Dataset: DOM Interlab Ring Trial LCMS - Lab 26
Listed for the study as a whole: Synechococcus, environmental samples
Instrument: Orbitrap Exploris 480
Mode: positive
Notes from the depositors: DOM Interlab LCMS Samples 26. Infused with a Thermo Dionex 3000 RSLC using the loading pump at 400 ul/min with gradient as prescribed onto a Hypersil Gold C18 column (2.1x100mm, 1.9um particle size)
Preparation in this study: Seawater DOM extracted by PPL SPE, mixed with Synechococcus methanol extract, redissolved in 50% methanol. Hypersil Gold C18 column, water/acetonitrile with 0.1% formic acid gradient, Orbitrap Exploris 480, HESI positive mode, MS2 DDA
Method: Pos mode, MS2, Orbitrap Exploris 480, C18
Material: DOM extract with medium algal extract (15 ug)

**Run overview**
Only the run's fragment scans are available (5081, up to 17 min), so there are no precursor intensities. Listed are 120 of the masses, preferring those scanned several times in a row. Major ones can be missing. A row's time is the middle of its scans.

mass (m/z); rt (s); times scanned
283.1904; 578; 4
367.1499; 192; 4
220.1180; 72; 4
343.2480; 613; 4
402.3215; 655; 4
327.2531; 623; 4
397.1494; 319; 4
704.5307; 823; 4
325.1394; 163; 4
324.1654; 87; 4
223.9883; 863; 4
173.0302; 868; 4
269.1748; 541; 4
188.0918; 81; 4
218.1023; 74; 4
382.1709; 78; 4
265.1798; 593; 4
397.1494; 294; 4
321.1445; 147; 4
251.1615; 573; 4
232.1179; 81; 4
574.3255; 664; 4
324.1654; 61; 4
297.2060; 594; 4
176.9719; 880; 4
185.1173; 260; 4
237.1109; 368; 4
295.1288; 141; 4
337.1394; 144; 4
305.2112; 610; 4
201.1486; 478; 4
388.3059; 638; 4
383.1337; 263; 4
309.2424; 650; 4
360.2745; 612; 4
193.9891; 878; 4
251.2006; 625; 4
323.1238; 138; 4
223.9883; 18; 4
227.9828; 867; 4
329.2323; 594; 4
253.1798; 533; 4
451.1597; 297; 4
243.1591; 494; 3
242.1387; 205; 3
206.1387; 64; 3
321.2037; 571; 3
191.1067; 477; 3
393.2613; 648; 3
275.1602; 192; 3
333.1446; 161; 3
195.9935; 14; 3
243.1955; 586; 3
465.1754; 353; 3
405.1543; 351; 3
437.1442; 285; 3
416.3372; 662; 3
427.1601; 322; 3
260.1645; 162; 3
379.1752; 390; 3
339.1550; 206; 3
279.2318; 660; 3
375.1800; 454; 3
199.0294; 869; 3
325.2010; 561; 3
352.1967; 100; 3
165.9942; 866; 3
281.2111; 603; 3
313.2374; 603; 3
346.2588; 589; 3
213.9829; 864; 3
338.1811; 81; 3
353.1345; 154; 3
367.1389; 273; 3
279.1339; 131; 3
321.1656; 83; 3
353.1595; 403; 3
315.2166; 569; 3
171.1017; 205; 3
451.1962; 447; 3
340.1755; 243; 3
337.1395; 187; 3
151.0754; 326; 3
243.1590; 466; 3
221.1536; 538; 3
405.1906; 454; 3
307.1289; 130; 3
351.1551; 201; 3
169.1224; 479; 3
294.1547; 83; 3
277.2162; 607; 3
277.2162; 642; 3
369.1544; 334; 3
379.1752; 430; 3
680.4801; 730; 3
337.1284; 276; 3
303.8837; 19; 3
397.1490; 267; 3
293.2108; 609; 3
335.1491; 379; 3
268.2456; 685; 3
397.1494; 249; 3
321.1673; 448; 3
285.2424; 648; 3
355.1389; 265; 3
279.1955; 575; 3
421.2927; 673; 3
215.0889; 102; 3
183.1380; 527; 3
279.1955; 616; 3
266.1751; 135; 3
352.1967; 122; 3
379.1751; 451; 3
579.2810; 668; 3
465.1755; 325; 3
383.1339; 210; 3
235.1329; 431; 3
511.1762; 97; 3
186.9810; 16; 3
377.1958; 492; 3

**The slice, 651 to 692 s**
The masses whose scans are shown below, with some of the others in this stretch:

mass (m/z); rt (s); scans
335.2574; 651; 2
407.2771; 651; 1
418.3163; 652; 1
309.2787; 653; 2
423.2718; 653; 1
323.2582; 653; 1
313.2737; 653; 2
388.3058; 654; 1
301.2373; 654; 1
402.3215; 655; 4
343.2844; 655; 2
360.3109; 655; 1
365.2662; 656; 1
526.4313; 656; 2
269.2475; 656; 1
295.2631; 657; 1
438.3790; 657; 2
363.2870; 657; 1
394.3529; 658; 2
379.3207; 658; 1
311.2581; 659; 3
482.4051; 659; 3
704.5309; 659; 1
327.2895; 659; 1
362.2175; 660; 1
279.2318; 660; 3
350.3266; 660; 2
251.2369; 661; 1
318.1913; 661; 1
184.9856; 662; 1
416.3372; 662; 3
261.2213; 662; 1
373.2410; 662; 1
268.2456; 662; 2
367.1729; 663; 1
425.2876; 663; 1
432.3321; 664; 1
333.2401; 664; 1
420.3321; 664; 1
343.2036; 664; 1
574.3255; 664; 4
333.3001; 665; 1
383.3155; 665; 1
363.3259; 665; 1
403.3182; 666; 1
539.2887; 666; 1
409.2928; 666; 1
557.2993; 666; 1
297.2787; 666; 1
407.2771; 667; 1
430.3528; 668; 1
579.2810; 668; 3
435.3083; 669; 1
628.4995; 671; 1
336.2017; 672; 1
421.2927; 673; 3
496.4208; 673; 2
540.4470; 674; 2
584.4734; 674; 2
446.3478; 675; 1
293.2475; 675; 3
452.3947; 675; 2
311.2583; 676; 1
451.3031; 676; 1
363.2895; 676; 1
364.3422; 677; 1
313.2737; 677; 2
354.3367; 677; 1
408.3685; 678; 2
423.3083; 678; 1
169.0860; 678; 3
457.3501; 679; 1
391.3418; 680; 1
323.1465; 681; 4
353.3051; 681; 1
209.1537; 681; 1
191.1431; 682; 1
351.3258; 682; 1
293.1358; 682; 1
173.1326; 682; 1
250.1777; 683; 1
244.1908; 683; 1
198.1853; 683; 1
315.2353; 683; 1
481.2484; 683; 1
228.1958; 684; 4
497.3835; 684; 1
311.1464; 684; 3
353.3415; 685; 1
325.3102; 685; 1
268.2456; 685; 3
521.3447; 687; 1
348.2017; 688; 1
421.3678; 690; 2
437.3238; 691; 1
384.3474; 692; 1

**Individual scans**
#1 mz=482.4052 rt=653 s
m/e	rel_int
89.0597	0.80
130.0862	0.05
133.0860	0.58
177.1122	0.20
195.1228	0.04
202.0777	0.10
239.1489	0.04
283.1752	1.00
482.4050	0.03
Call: Likely formula C25H52O7 ([M+NH4]+, ion C25H56NO7+). Confidence 0.88. Likely class: Organooxygen compounds.
Possible structures for C25H52O7 [M+NH4]+ (probability):
- CCCCCCCCCCCCCOCCOCCOCCOCCOCCOCCO: 0.27
- CCCCCCCCCCCC(C)OCCOCCOCCOCCOCCOCCO (in silico): 0.08
- something else: 0.65
Peak formulas, by exact mass:
- m/z 482.4050 C25H56NO7+ (precursor)
- m/z 283.1752 C12H27O7+
- m/z 239.1489 C10H23O6+
- m/z 195.1228 C8H19O5+

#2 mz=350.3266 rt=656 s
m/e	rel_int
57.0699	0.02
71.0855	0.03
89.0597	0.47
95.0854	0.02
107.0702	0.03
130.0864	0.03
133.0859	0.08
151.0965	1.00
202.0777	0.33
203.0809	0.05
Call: [M+NH4]+ of C19H40O4; a weak lead is 2-[2-(2-tridecoxyethoxy)ethoxy]ethanol, CCCCCCCCCCCCCOCCOCCOCCO or something close to it. Confidence 0.51.
Possible structures for C19H40O4 [M+NH4]+ (probability):
- 2-[2-(2-tridecoxyethoxy)ethoxy]ethanol, CCCCCCCCCCCCCOCCOCCOCCO: 0.38
- 2-[2-(2-tridecan-2-yloxyethoxy)ethoxy]ethanol, CCCCCCCCCCCC(C)OCCOCCOCCO: 0.05
- 2-[2-(2-tridecan-6-yloxyethoxy)ethoxy]ethanol, CCCCCCCC(CCCCC)OCCOCCOCCO: 0.04
- something else: 0.53
Peak formulas, by exact mass:
- m/z 151.0965 C6H15O4+

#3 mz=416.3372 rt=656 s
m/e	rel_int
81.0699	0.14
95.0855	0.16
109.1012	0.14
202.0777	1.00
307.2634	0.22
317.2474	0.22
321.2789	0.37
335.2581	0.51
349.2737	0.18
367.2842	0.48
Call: Likely formula C23H42O5 ([M+NH4]+, ion C23H46NO5+). Confidence 0.85.
Peak formulas, by exact mass:
- m/z 367.2842 C22H39O4+
- m/z 349.2737 C22H37O3+
- m/z 335.2581 C21H35O3+
- m/z 321.2789 C21H37O2+
- m/z 317.2474 C21H33O2+
- m/z 307.2634 C20H35O2+
- m/z 109.1012 C8H13+
- m/z 95.0855 C7H11+
- m/z 81.0699 C6H9+

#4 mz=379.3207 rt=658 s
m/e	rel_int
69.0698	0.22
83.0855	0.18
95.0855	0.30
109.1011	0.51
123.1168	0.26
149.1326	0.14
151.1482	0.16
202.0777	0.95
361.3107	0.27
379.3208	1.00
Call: Ion formula C24H43O3+; adduct and structure open. Confidence 0.91.
Peak formulas, by exact mass:
- m/z 379.3208 C24H43O3+ (precursor)
- m/z 361.3107 C24H41O2+ (H2O lost)
- m/z 151.1482 C11H19+
- m/z 149.1326 C11H17+
- m/z 123.1168 C9H15+
- m/z 109.1011 C8H13+
- m/z 95.0855 C7H11+
- m/z 83.0855 C6H11+
- m/z 69.0698 C5H9+

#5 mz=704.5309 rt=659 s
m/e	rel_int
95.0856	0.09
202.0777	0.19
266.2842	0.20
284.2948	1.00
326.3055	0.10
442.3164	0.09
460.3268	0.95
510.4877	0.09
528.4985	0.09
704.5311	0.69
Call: [M+H]+ of C38H73NO10; a weak lead is Alpha-Galactouronosylceramide II, CCCCCCCCCCCCCCCC(O)C(COC1OC(C(=O)O)C(O)C(O)C1O)NC(=O)C(O)CCCCCCCCCCCC or something close to it. Confidence 0.55.
Peak formulas, by exact mass:
- m/z 704.5311 C38H74NO10+ (precursor)
- m/z 528.4985 C32H66NO4+
- m/z 510.4877 C32H64NO3+
- m/z 460.3268 C24H46NO7+
- m/z 442.3164 C24H44NO6+
- m/z 326.3055 C20H40NO2+
- m/z 284.2948 C18H38NO+
- m/z 266.2842 C18H36N+
- m/z 95.0856 C7H11+

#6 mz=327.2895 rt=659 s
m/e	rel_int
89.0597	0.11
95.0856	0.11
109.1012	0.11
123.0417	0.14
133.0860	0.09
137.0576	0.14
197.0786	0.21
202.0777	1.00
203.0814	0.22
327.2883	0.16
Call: Ion formula C20H39O3+; adduct and structure open. This ion alone may not settle the call. Much of the strong signal is not assigned to this ion.

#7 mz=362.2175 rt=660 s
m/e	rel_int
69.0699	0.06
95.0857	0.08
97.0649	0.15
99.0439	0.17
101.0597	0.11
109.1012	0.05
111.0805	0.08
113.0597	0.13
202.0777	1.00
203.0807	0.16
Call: Ion formula C17H32NO7+; adduct and structure open. This ion alone may not settle the call.

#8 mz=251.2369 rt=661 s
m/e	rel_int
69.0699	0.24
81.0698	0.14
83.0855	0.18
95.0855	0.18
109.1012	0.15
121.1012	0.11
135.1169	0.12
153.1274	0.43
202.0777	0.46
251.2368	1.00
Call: Likely formula C17H30O ([M+H]+, ion C17H31O+). Confidence 0.85.
Peak formulas, by exact mass:
- m/z 251.2368 C17H31O+ (precursor)
- m/z 153.1274 C10H17O+ (C7H14 lost)
- m/z 135.1169 C10H15+
- m/z 121.1012 C9H13+
- m/z 109.1012 C8H13+
- m/z 95.0855 C7H11+
- m/z 83.0855 C6H11+
- m/z 81.0698 C6H9+
- m/z 69.0699 C5H9+

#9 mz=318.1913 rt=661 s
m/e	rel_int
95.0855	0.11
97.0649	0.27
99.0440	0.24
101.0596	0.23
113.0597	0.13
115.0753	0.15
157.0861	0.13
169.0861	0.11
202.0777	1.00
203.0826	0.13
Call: Ion formula probably C15H28NO6+. This spectrum alone may not be enough to confirm it. Confidence 0.80.
Peak formulas, by exact mass:
- m/z 169.0861 C9H13O3+
- m/z 157.0861 C8H13O3+
- m/z 115.0753 C6H11O2+
- m/z 113.0597 C6H9O2+
- m/z 101.0596 C5H9O2+
- m/z 99.0440 C5H7O2+
- m/z 97.0649 C6H9O+
- m/z 95.0855 C7H11+

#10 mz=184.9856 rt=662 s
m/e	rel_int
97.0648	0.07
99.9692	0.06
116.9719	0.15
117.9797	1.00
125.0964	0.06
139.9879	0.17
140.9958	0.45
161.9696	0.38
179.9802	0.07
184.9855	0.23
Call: Reads as inorganic or metal-containing ion. Confidence 0.80.

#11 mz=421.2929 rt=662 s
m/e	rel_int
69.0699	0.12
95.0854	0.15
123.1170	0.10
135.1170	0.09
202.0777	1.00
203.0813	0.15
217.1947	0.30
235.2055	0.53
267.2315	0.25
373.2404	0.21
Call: Ion formula C23H42NaO5+; adduct and structure open. This ion alone may not settle the call.

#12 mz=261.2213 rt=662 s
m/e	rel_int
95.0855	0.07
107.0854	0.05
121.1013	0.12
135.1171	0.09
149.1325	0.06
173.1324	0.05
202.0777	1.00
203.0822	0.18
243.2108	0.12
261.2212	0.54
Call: Ion formula C18H29O+; adduct and structure open.

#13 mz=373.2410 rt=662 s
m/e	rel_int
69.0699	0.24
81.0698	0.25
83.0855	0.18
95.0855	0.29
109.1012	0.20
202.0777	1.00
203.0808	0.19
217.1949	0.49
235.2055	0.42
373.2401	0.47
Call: By mass alone: 109.1012 C8H13+, 95.0855 C7H11+, 83.0855 C6H11+, 81.0698 C6H9+, 69.0699 C5H9+. Tentative formulas, best first: C20H37O4S+, score 0.40. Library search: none.

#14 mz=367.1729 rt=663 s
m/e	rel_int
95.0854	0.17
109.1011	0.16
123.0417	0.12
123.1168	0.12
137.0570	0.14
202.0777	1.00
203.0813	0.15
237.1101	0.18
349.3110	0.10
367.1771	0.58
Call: By mass alone: 123.1168 C9H15+, 109.1011 C8H13+, 95.0854 C7H11+. Tentative formulas, best first: C17H28NaO7+, score 0.08. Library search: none.

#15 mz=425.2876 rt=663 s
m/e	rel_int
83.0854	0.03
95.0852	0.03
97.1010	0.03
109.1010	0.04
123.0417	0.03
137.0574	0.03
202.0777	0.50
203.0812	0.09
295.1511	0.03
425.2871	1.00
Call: By mass alone: 109.1010 C8H13+, 97.1010 C7H13+, 95.0852 C7H11+, 83.0854 C6H11+. No formula scored well. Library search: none.

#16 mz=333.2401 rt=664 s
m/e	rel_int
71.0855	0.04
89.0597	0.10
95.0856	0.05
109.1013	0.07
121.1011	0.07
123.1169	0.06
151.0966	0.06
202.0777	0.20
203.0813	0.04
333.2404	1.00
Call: Ion formula C19H34NaO3+; adduct and structure open. This ion alone may not settle the call. Confidence 0.96.
Peak formulas, by exact mass:
- m/z 333.2404 C19H34NaO3+ (precursor)
- m/z 123.1169 C9H15+
- m/z 121.1011 C9H13+
- m/z 109.1013 C8H13+
- m/z 95.0856 C7H11+
- m/z 71.0855 C5H11+

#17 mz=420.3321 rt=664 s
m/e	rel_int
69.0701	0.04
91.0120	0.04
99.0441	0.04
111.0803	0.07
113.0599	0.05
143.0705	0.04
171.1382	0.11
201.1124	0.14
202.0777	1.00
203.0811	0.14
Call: Ion formula probably C22H46NO6+. This ion alone may not settle the call.

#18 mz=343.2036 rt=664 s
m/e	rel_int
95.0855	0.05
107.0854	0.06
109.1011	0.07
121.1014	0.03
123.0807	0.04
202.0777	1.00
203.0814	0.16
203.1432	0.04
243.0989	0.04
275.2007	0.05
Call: By mass alone: 109.1011 C8H13+, 107.0854 C8H11+. No formula scored well. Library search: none.

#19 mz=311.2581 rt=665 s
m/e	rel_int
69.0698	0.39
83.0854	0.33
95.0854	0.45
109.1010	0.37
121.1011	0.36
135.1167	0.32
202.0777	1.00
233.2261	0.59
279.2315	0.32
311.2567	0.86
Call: Ion formula C19H35O3+; adduct and structure open. Confidence 1.00.
Peak formulas, by exact mass:
- m/z 311.2567 C19H35O3+ (precursor)
- m/z 279.2315 C18H31O2+ (CH4O lost)
- m/z 233.2261 C17H29+ (C2H6O3 lost)
- m/z 135.1167 C10H15+
- m/z 121.1011 C9H13+
- m/z 109.1010 C8H13+
- m/z 95.0854 C7H11+
- m/z 83.0854 C6H11+
- m/z 69.0698 C5H9+

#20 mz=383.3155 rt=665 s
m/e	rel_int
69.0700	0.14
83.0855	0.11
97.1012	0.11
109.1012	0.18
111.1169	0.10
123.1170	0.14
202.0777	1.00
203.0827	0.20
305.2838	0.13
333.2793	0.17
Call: Ion formula probably C23H43O4+.

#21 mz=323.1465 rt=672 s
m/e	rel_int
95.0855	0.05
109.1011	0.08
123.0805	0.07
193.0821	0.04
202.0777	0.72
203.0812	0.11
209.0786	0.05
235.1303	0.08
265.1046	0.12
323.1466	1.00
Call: Ion formula probably C15H24NaO6+.

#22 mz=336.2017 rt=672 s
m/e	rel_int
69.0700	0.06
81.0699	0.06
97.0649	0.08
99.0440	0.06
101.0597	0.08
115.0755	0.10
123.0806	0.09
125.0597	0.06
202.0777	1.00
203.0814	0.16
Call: Ion formula probably C15H30NO7+. This spectrum alone may not be enough to confirm it. Much of the strong signal is not assigned to this ion.

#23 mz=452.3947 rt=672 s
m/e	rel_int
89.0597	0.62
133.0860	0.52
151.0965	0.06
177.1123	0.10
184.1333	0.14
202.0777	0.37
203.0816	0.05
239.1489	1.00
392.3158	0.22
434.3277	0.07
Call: [M+NH4]+ of C24H50O6; probably CCCCCCCCCCCCCCOCCOCCOCCOCCOCCO or a near isomer. Confidence 0.72. Likely class: Organooxygen compounds.
Peak formulas, by exact mass:
- m/z 239.1489 C10H23O6+
- m/z 184.1333 C10H18NO2+
- m/z 151.0965 C6H15O4+

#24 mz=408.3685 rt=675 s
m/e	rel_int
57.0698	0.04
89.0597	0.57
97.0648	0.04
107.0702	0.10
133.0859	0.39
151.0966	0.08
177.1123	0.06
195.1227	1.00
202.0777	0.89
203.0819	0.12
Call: Likely formula C22H46O5 ([M+NH4]+, ion C22H50NO5+). Confidence 0.84.
Possible structures for C22H46O5 [M+NH4]+ (probability):
- 2-[2-[2-(2-tetradecoxyethoxy)ethoxy]ethoxy]ethanol, CCCCCCCCCCCCCCOCCOCCOCCOCCO: 0.23
- CCCCCCCCCCCCC(C)OCCOCCOCCOCCO (in silico): 0.03
- something else: 0.74
Peak formulas, by exact mass:
- m/z 195.1227 C8H19O5+
- m/z 151.0966 C6H15O4+
- m/z 107.0702 C4H11O3+
- m/z 97.0648 C6H9O+

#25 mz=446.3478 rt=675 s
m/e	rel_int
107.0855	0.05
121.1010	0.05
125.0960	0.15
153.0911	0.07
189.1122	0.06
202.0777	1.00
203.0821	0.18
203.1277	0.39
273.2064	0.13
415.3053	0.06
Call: By mass alone: 153.0911 C9H13O2+, 125.0960 C8H13O+, 121.1010 C9H13+, 107.0855 C8H11+. No formula scored well. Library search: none.

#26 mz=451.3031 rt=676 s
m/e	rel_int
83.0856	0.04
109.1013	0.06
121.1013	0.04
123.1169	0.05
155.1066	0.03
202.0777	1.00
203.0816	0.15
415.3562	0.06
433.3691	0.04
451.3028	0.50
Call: By mass alone: 123.1169 C9H15+, 109.1013 C8H13+. No formula scored well. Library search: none.

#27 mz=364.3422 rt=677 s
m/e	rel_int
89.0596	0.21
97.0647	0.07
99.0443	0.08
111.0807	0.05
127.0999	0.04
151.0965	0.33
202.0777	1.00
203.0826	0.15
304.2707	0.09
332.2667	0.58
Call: Ion formula probably C20H46NO4+. Much of the strong signal is not assigned to this ion.

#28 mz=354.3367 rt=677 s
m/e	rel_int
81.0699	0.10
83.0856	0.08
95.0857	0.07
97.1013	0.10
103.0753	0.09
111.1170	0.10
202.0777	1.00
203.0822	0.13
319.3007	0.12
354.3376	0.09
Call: Ion formula probably C22H44NO2+. Much of the strong signal is not assigned to this ion.

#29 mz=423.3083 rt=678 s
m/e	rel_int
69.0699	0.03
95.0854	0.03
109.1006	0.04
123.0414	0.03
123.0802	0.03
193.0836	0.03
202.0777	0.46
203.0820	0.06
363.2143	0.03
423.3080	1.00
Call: By mass alone: 123.0802 C8H11O+, 95.0854 C7H11+, 69.0699 C5H9+. No formula scored well. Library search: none.

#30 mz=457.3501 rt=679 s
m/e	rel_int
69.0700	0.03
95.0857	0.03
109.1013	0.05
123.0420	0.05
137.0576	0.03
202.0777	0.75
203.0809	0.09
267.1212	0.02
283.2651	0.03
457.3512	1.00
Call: Appears at about the same time as scan 23, and the two masses fit one molecule, C24H50O6, as [M+NH4]+ there and [M+Na]+ here. So this ion is probably C24H50NaO6+.

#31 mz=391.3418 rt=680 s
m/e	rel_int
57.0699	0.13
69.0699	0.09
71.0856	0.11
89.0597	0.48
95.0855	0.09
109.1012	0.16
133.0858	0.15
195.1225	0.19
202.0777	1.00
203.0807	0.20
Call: Appears at about the same time as scan 24, and the two masses fit one molecule, C22H46O5, as [M+NH4]+ there and [M+H]+ here. The ion is then C22H47O5+.
Possible structures for C22H46O5 [M+H]+ (probability):
- 2-[2-[2-(2-tetradecoxyethoxy)ethoxy]ethoxy]ethanol, CCCCCCCCCCCCCCOCCOCCOCCOCCO: 0.16
- something else: 0.84
Peak formulas, by exact mass:
- m/z 195.1225 C8H19O5+
- m/z 109.1012 C8H13+
- m/z 95.0855 C7H11+
- m/z 71.0856 C5H11+
- m/z 69.0699 C5H9+
- m/z 57.0699 C4H9+

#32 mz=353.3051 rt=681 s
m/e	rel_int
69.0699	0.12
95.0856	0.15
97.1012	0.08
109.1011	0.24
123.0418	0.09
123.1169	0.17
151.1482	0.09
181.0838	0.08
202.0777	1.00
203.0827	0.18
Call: Ion formula probably C22H41O3+.

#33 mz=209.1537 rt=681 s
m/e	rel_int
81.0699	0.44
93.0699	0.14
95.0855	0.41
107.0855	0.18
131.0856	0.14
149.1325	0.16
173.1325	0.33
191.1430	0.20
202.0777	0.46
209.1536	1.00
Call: Ion formula C13H21O2+; adduct and structure open. Confidence 1.00.
Peak formulas, by exact mass:
- m/z 209.1536 C13H21O2+ (precursor)
- m/z 191.1430 C13H19O+ (H2O lost)
- m/z 173.1325 C13H17+ (2 H2O lost)
- m/z 149.1325 C11H17+ (C2H4O2 lost)
- m/z 131.0856 C10H11+
- m/z 107.0855 C8H11+
- m/z 95.0855 C7H11+
- m/z 93.0699 C7H9+
- m/z 81.0699 C6H9+

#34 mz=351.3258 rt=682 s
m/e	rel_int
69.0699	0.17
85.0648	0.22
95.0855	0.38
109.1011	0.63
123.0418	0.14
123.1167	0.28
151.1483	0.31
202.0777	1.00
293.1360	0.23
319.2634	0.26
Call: Ion formula probably C23H43O2+. Confidence 0.67.
Peak formulas, by exact mass:
- m/z 151.1483 C11H19+
- m/z 123.1167 C9H15+
- m/z 109.1011 C8H13+
- m/z 95.0855 C7H11+
- m/z 85.0648 C5H9O+
- m/z 69.0699 C5H9+

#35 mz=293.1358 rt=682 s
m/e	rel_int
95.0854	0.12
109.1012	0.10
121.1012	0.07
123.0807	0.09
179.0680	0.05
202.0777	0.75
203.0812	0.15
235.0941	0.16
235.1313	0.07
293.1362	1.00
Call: Ion formula probably C14H22NaO5+. This spectrum alone may not be enough to confirm it.

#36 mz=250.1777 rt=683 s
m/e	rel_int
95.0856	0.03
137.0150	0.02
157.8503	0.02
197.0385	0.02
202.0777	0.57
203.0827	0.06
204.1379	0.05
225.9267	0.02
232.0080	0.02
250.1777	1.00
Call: Ion formula C13H25NNaO2+; adduct and structure open. This ion alone may not settle the call.

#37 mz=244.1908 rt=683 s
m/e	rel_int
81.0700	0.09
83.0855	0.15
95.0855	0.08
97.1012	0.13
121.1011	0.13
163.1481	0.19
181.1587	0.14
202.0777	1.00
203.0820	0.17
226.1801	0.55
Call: Ion formula C13H26NO3+; adduct and structure open. Confidence 1.00.
Peak formulas, by exact mass:
- m/z 226.1801 C13H24NO2+ (H2O lost)
- m/z 181.1587 C12H21O+ (CH5NO2 lost)
- m/z 163.1481 C12H19+
- m/z 121.1011 C9H13+
- m/z 97.1012 C7H13+
- m/z 95.0855 C7H11+
- m/z 83.0855 C6H11+
- m/z 81.0700 C6H9+

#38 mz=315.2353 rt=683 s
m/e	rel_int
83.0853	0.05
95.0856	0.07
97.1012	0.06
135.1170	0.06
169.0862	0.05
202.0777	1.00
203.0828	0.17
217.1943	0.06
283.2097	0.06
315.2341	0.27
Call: By mass alone: 97.1012 C7H13+, 95.0856 C7H11+, 83.0853 C6H11+. No formula scored well. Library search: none.

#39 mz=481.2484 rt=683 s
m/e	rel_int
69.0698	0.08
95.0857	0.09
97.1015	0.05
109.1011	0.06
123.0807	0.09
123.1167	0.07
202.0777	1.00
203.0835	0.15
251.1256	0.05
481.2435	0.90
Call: By mass alone: 123.1167 C9H15+, 123.0807 C8H11O+, 109.1011 C8H13+, 97.1015 C7H13+, 95.0857 C7H11+, 69.0698 C5H9+. No formula scored well. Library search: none.

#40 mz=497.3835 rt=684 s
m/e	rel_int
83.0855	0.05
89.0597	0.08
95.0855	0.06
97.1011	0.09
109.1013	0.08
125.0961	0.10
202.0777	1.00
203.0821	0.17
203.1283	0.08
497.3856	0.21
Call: Ion formula probably C29H53O6+. This scan alone may not settle the call.

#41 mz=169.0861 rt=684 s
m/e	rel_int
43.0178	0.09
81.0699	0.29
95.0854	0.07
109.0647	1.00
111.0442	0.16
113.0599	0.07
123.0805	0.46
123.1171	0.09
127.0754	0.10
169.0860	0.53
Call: Ion formula C9H13O3+; adduct and structure open. Confidence 1.00.
Peak formulas, by exact mass:
- m/z 169.0860 C9H13O3+ (precursor)
- m/z 127.0754 C7H11O2+ (C2H2O lost)
- m/z 123.0805 C8H11O+ (CH2O2 lost)
- m/z 113.0599 C6H9O2+ (C3H4O lost)
- m/z 111.0442 C6H7O2+ (C3H6O lost)
- m/z 109.0647 C7H9O+ (C2H4O2 lost)
- m/z 95.0854 C7H11+ (C2H2O3 lost)
- m/z 81.0699 C6H9+ (C3H4O3 lost)
- m/z 43.0178 C2H3O+

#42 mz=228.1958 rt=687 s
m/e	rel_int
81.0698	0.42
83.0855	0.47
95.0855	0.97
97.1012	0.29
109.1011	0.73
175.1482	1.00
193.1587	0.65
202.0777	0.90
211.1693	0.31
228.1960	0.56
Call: Ion formula C13H26NO2+; adduct and structure open. Confidence 1.00.
Peak formulas, by exact mass:
- m/z 228.1960 C13H26NO2+ (precursor)
- m/z 211.1693 C13H23O2+ (NH3 lost)
- m/z 193.1587 C13H21O+ (H2O + NH3 lost)
- m/z 175.1482 C13H19+ (2 H2O + NH3 lost)
- m/z 109.1011 C8H13+
- m/z 97.1012 C7H13+
- m/z 95.0855 C7H11+
- m/z 83.0855 C6H11+
- m/z 81.0698 C6H9+

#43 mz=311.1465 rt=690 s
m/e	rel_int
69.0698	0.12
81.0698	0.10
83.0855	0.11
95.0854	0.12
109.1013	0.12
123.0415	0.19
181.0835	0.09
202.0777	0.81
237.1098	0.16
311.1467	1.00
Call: Ion formula probably C14H24NaO6+. Confidence 0.65.
Peak formulas, by exact mass:
- m/z 311.1467 C14H24NaO6+ (precursor)
- m/z 237.1098 C11H18NaO4+ (C3H6O2 lost)
- m/z 181.0835 C8H14NaO3+
- m/z 123.0415 C5H8NaO2+
- m/z 109.1013 C8H13+
- m/z 95.0854 C7H11+
- m/z 83.0855 C6H11+
- m/z 81.0698 C6H9+
- m/z 69.0698 C5H9+

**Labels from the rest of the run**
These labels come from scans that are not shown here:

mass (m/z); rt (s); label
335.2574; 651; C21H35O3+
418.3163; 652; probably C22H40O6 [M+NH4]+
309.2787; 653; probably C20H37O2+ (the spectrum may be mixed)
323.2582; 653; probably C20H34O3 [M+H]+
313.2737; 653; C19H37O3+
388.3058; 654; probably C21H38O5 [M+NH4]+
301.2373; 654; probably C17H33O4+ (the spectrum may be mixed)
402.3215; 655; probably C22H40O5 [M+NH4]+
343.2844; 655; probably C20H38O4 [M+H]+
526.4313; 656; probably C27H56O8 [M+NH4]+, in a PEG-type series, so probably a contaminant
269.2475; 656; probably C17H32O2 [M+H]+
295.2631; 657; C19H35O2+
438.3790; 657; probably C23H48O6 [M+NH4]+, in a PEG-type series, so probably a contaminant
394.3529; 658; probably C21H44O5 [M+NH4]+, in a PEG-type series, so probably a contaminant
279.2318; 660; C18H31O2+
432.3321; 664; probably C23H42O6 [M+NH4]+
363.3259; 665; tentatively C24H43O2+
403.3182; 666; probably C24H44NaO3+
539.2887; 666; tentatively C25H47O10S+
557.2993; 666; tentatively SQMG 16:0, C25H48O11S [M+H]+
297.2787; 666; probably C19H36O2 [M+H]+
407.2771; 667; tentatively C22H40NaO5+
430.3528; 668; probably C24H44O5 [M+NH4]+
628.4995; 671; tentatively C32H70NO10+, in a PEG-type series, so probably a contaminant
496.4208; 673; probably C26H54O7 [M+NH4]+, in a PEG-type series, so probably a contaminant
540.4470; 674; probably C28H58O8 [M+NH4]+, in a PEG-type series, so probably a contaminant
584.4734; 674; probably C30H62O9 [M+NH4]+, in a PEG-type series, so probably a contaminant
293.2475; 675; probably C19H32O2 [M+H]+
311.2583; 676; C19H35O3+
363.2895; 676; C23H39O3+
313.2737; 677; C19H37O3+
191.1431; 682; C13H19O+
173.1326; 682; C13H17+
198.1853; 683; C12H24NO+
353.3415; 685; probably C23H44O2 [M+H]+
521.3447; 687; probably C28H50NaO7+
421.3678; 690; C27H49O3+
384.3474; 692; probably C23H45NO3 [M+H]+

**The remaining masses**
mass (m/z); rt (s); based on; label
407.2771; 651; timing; probably [M+Na]+ of the molecule that gives 402.3215 (C22H40O5)
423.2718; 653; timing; probably [M+Na]+ of the molecule that gives 418.3163 (C22H40O6)
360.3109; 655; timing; probably [M+NH4]+ of the molecule that gives 343.2844 (C20H38O4)
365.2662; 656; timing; probably [M+Na]+ of the molecule that gives 343.2844 (C20H38O4)
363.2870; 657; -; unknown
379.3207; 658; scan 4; C24H43O3+
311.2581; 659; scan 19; C19H35O3+
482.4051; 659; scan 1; probably C25H52O7 [M+NH4]+, in a PEG-type series, so probably a contaminant
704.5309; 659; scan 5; tentatively Alpha-Galactouronosylceramide II or an isomer, C38H73NO10 [M+H]+
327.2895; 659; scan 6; probably C20H39O3+ (the spectrum may be mixed)
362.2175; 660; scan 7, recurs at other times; probably C17H32NO7+ (perhaps background, or a peak's tail)
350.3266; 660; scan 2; tentatively 2-[2-(2-tridecoxyethoxy)ethoxy]ethanol or an isomer, C19H40O4 [M+NH4]+, usually a lab contaminant
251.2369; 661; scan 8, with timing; probably [M+H-H2O]+ of the molecule that gives 269.2475 (C17H32O2)
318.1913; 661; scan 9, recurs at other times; tentatively C15H28NO6+ (perhaps background, or a peak's tail)
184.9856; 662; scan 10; probably an inorganic or metal-containing ion
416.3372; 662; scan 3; probably C23H42O5 [M+NH4]+
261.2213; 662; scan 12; probably C18H29O+
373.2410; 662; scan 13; unknown
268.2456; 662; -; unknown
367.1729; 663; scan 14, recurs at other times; unknown (perhaps background, or a peak's tail)
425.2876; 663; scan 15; unknown
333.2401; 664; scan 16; probably C19H34NaO3+
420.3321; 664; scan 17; tentatively C22H46NO6+
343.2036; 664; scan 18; unknown
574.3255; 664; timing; probably [M+NH4]+ of the molecule that gives 557.2993 (tentatively SQMG 16:0)
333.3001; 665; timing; probably [M+H]+ of the molecule that gives 350.3266 (tentatively 2-[2-(2-tridecoxyethoxy)ethoxy]ethanol or an isomer), usually a lab contaminant
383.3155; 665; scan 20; tentatively C23H43O4+
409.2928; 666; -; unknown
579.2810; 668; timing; probably [M+Na]+ of the molecule that gives 557.2993 (tentatively SQMG 16:0)
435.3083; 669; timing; probably [M+Na]+ of the molecule that gives 430.3528 (C24H44O5)
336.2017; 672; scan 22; tentatively C15H30NO7+ (the spectrum may be mixed)
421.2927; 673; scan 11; probably C23H42NaO5+
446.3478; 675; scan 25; unknown
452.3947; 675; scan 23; likely CCCCCCCCCCCCCCOCCOCCOCCOCCOCCO or an isomer, C24H50O6 [M+NH4]+, usually a lab contaminant
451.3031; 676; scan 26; unknown
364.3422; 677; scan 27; tentatively C20H46NO4+ (the spectrum may be mixed), in a PEG-type series, so probably a contaminant
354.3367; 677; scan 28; tentatively C22H44NO2+ (the spectrum may be mixed)
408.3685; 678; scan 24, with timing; probably [M+NH4]+ of the molecule that gives 391.3418 (C22H46O5)
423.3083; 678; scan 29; unknown
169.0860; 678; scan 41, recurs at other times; C9H13O3+ (perhaps background, or a peak's tail)
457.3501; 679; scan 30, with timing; probably [M+Na]+ of the molecule that gives 452.3947 (likely CCCCCCCCCCCCCCOCCOCCOCCOCCOCCO or an isomer), usually a lab contaminant
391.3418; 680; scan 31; probably C22H46O5 [M+H]+
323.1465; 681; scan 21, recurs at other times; tentatively C15H24NaO6+ (perhaps background, or a peak's tail)
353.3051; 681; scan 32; tentatively C22H41O3+
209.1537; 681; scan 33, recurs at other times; C13H21O2+ (perhaps background, or a peak's tail)
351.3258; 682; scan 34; tentatively C23H43O2+
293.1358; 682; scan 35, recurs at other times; tentatively C14H22NaO5+ (perhaps background, or a peak's tail)
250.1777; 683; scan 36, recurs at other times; probably C13H25NNaO2+ (perhaps background, or a peak's tail)
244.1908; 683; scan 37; C13H26NO3+
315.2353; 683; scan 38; unknown
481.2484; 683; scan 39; unknown
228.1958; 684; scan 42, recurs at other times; C13H26NO2+ (perhaps background, or a peak's tail)
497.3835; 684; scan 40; tentatively C29H53O6+
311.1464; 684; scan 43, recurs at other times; tentatively C14H24NaO6+ (perhaps background, or a peak's tail)
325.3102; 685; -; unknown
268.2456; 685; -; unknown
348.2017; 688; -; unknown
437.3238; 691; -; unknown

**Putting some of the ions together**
- At 652 s, 2 masses probably come from one molecule, C22H40O6: 418.3163 [M+NH4]+ and 423.2718 [M+Na]+.
- At 655 s, 2 masses probably come from one molecule, C22H40O5: 402.3215 [M+NH4]+ and 407.2771 [M+Na]+.
- At 655 s, 3 masses probably come from one molecule, C20H38O4: 343.2844 [M+H]+, 365.2662 [M+Na]+ and 360.3109 [M+NH4]+.
- At 656 s, 2 masses probably come from one molecule, C17H32O2: 269.2475 [M+H]+ and 251.2369 [M+H-H2O]+.
- At 660 s, 2 masses probably come from one molecule, tentatively 2-[2-(2-tridecoxyethoxy)ethoxy]ethanol or an isomer (C19H40O4), usually a lab contaminant: 350.3266 [M+NH4]+ and 333.3001 [M+H]+.
- At 666 s, 3 masses probably come from one molecule, tentatively SQMG 16:0 (C25H48O11S): 557.2993 [M+H]+, 579.2810 [M+Na]+ and 574.3255 [M+NH4]+.
- At 668 s, 2 masses probably come from one molecule, C24H44O5: 430.3528 [M+NH4]+ and 435.3083 [M+Na]+.
- At 675 s, 2 masses probably come from one molecule, likely CCCCCCCCCCCCCCOCCOCCOCCOCCOCCO or an isomer (C24H50O6), usually a lab contaminant: 452.3947 [M+NH4]+ and 457.3501 [M+Na]+.
- At 680 s, 2 masses probably come from one molecule, C22H46O5: 391.3418 [M+H]+ and 408.3685 [M+NH4]+.